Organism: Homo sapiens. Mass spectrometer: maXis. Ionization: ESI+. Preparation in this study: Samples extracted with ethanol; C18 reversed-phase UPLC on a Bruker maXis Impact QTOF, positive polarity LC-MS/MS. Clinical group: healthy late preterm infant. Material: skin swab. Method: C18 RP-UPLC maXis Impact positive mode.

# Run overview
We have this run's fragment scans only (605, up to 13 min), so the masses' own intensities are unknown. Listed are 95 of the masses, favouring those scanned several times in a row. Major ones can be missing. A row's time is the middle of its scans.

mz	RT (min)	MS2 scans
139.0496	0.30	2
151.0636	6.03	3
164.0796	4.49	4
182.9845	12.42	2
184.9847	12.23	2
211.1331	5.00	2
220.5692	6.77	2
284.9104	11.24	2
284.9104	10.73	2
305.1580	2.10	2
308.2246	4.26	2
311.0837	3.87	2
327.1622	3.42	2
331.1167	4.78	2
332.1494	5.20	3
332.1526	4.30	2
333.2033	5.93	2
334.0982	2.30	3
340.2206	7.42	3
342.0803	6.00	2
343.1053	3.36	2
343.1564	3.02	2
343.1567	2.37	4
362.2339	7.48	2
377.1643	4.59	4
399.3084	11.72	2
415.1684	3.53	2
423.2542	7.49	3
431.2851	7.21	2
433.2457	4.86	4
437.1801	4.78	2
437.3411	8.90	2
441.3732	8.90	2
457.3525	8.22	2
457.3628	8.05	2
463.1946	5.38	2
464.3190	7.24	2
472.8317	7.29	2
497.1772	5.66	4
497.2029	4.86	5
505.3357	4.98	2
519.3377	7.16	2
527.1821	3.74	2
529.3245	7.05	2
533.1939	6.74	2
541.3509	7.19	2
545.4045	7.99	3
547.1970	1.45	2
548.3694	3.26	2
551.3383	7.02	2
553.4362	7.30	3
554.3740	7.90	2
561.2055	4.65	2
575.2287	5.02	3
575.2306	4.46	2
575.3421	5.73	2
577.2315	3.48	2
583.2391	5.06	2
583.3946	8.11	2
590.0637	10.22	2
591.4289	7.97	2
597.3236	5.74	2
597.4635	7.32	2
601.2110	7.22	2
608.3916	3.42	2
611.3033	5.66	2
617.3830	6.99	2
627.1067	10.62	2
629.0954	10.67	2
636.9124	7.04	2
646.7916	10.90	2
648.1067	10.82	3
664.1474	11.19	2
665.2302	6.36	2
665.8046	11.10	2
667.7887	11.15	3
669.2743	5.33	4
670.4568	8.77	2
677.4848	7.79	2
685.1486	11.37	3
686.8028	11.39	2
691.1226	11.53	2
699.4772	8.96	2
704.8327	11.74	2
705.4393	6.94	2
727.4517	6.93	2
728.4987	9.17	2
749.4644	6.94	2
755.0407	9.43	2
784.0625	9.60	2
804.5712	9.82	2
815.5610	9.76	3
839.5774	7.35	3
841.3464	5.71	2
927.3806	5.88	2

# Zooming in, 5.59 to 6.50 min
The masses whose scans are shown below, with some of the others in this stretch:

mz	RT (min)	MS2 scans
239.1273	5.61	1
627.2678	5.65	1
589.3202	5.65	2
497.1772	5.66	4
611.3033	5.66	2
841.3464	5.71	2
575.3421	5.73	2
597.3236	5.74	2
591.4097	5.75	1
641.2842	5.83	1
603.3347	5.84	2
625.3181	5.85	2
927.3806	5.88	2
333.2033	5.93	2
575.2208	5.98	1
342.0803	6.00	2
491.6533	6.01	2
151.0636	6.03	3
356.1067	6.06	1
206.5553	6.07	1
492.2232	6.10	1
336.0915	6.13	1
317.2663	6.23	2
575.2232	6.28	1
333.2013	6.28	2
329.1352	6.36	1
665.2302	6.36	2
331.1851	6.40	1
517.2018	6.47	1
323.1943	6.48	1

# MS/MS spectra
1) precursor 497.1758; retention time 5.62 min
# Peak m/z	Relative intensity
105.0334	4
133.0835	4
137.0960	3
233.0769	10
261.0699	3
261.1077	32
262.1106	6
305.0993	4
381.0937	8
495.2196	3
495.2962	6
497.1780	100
Likely formula C25H30O9 ([M+Na]+, ion C25H30NaO9+). Confidence 0.88.
Peak assignments: 497.1780: C25H30NaO9+ (precursor); 381.0937: C19H18NaO7+ (C6H12O2 lost); 261.1077: C13H18NaO4+; 233.0769: C11H14NaO4+; 137.0960: C9H13O+; 105.0334: C7H5O+

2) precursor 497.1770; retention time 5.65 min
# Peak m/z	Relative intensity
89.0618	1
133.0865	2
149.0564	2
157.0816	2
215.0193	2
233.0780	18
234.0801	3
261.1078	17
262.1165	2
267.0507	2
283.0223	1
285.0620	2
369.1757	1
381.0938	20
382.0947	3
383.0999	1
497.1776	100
Likely formula C25H30O9 ([M+Na]+, ion C25H30NaO9+). Confidence 0.89.
Peak assignments: 497.1776: C25H30NaO9+ (precursor); 381.0938: C19H18NaO7+ (C6H12O2 lost); 285.0620: C12H13O8+; 261.1078: C13H18NaO4+; 233.0780: C11H14NaO4+; 215.0193: C8H7O7+; 149.0564: C7H10NaO2+; 133.0865: C6H13O3+; 89.0618: C4H9O2+

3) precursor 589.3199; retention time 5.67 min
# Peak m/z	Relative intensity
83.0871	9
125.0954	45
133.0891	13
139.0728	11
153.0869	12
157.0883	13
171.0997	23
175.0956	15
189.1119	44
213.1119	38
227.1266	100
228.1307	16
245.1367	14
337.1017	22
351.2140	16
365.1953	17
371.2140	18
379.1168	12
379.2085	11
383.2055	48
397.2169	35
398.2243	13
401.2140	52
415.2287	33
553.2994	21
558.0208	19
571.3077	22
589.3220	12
Tentative composition C29H49O12+.
Peak assignments: 589.3220: C29H49O12+ (precursor); 571.3077: C29H47O11+ (H2O lost); 553.2994: C29H45O10+ (2 H2O lost); 415.2287: C21H35O8+ (C8H14O4 lost); 401.2140: C20H33O8+ (C9H16O4 lost); 383.2055: C20H31O7+; 379.2085: C21H31O6+; 365.1953: C20H29O6+; 351.2140: C20H31O5+; 245.1367: C12H21O5+; 227.1266: C12H19O4+; 213.1119: C11H17O4+; 189.1119: C9H17O4+; 175.0956: C8H15O4+; 125.0954: C8H13O+; 83.0871: C6H11+

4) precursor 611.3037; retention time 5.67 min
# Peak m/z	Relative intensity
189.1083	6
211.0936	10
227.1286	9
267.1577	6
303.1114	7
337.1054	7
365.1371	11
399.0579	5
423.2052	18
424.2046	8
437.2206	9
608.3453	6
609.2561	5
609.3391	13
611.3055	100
Tentative composition C29H48NaO12+.
Peak assignments: 611.3055: C29H48NaO12+ (precursor); 423.2052: C22H31O8+; 399.0579: C14H16NaO12+; 227.1286: C12H19O4+; 211.0936: C9H16NaO4+

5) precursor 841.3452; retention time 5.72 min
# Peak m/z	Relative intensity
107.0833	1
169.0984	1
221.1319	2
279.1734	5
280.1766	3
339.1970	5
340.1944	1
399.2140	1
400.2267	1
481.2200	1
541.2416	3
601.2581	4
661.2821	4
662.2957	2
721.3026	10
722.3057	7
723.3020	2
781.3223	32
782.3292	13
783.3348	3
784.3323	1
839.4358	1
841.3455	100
Losses from the precursor: C2H4O2 to 781.3223, C6H12O6 to 661.2821.

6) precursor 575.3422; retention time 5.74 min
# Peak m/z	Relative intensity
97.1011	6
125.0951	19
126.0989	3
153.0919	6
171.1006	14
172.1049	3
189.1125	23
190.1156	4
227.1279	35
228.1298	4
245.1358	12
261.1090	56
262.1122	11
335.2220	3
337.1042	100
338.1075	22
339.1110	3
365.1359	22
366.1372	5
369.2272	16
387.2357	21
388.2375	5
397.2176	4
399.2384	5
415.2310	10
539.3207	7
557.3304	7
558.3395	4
Tentative composition C29H51O11+. Much of the strong signal is not assigned to this ion.

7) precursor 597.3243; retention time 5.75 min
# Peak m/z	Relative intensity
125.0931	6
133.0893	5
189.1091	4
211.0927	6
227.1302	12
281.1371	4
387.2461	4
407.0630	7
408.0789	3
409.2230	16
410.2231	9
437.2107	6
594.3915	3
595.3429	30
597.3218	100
Ion formula C29H50NaO11+; adduct and structure open. A better scan would help confirm this.

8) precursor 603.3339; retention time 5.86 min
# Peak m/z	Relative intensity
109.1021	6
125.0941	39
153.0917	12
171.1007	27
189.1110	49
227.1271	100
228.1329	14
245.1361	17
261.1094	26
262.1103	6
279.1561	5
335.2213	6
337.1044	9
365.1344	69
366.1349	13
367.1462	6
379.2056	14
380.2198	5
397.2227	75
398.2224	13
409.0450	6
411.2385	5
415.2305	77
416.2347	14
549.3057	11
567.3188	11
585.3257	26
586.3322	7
Tentative composition C30H51O12+.
Peak assignments: 585.3257: C30H49O11+ (H2O lost); 567.3188: C30H47O10+ (2 H2O lost); 549.3057: C30H45O9+ (3 H2O lost); 415.2305: C21H35O8+ (C9H16O4 lost); 411.2385: C22H35O7+ (C8H16O5 lost); 397.2227: C21H33O7+; 335.2213: C20H31O4+; 245.1361: C12H21O5+; 227.1271: C12H19O4+; 189.1110: C9H17O4+; 171.1007: C9H15O3+; 153.0917: C9H13O2+; 109.1021: C8H13+

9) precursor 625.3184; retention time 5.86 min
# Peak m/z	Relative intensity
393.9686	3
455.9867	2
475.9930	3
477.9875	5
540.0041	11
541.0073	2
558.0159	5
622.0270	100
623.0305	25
Tentative composition C30H50NaO12+. A better scan would help confirm this. Much of the strong signal is not assigned to this ion.

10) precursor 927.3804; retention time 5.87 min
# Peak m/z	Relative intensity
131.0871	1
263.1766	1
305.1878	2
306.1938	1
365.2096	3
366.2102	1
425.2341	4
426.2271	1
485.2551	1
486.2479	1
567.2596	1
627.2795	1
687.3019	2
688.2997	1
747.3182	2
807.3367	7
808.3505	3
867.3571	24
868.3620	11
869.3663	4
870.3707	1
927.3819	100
Losses from the precursor: C2H4O2 to 867.3571, C6H12O6 to 747.3182.

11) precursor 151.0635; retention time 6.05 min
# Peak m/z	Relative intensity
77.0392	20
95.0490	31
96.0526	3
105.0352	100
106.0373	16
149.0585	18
Tentative composition C6H7N4O+. A better scan would help confirm this. Much of the strong signal is not assigned to this ion.

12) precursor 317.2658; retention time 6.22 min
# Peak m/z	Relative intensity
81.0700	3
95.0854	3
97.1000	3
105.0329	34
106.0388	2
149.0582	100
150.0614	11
Ion formula C18H37O4+; adduct and structure open. A better scan would help confirm this. Much of the strong signal is not assigned to this ion.

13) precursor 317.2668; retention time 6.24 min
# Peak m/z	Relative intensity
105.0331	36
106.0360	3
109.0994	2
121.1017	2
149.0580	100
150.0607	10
Ion formula C18H37O4+; adduct and structure open. A better scan would help confirm this. Much of the strong signal is not assigned to this ion.

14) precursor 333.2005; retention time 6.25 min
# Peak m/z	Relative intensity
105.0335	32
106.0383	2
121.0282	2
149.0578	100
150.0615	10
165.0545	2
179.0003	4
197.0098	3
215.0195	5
Tentative composition C18H30NaO4+. This ion alone may not settle the call. Confidence 0.82.
Peak assignments: 149.0578: C7H10NaO2+ (C11H20O2 lost); 105.0335: C7H5O+

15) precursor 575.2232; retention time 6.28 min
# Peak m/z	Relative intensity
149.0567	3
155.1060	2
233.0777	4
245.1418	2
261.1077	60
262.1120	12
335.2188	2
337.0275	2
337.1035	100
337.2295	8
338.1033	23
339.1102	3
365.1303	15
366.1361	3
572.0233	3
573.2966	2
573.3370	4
Tentative composition C31H36NaO9+. Confidence 0.60.
Peak assignments: 337.1035: C18H18NaO5+; 261.1077: C13H18NaO4+

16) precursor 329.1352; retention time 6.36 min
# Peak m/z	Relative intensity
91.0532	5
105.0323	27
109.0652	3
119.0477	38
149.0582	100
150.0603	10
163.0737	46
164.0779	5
Likely formula C19H20O5 ([M+H]+, ion C19H21O5+). A better scan would help confirm this. Confidence 0.75.
Possible structures for C19H20O5 [M+H]+ (probability): 2-(2-benzoyloxyethoxy)ethyl 4-methylbenzoate, Cc1ccc(C(=O)OCCOCCOC(=O)c2ccccc2)cc1, p=0.43; something else, p=0.57
Peak assignments: 163.0737: C10H11O2+ (C9H10O3 lost); 149.0582: C9H9O2+ (C10H12O3 lost); 119.0477: C8H7O+; 105.0323: C7H5O+; 91.0532: C7H7+

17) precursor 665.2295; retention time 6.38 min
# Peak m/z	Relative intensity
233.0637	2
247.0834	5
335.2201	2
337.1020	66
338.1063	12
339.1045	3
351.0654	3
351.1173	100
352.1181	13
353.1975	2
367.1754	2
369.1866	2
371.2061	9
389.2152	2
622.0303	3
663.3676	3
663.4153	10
Tentative formulas, best first: C28H41O18+ 0.64. If right, neutral C28H40O18, [M+H]+. Assuming C28H41O18+: fragments: 371.2061 C19H31O7+, 247.0834 C10H15O7+.

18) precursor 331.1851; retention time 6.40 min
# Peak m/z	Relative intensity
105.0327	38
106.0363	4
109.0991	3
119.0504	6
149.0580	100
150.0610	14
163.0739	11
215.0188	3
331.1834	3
[M+Na]+ of C18H28O4; best candidate, uncertain: 2-(2-heptoxyethoxy)ethyl benzoate, CCCCCCCOCCOCCOC(=O)c1ccccc1. Confidence 0.58.
Possible structures for C18H28O4 [M+Na]+ (probability): 2-(2-heptoxyethoxy)ethyl benzoate, CCCCCCCOCCOCCOC(=O)c1ccccc1, p=0.58; something else, p=0.42
Peak assignments: 149.0580: C7H10NaO2+ (C11H18O2 lost); 119.0504: C8H7O+

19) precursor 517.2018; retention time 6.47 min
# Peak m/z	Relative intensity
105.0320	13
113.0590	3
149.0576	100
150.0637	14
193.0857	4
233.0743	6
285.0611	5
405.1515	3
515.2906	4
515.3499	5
Tentative composition C27H33O10+. This ion alone may not settle the call. Much of the strong signal is not assigned to this ion.

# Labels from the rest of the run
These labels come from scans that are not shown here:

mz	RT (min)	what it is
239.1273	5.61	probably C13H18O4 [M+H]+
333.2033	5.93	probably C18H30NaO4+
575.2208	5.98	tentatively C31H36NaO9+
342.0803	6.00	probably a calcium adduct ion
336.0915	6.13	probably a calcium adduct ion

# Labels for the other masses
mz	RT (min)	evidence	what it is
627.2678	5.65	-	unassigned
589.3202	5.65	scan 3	tentatively C29H49O12+
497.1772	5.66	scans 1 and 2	probably C25H30O9 [M+Na]+
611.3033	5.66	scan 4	tentatively C29H48NaO12+
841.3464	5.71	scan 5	unassigned
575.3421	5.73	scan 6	tentatively C29H51O11+ (the spectrum may be mixed)
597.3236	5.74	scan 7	probably C29H50NaO11+
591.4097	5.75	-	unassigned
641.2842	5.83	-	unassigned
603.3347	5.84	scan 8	tentatively C30H51O12+
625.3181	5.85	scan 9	tentatively C30H50NaO12+ (the spectrum may be mixed)
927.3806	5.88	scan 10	unassigned
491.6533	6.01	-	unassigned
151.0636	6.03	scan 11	tentatively C6H7N4O+ (the spectrum may be mixed)
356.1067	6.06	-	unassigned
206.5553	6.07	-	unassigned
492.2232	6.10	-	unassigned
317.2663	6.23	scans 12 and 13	probably C18H37O4+ (the spectrum may be mixed)
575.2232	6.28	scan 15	tentatively C31H36NaO9+
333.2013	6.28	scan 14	tentatively C18H30NaO4+
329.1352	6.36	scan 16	probably C19H20O5 [M+H]+
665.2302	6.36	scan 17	unassigned
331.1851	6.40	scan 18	tentatively 2-(2-heptoxyethoxy)ethyl benzoate, C18H28O4 [M+Na]+, usually a lab contaminant
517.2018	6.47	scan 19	tentatively C27H33O10+ (the spectrum may be mixed)
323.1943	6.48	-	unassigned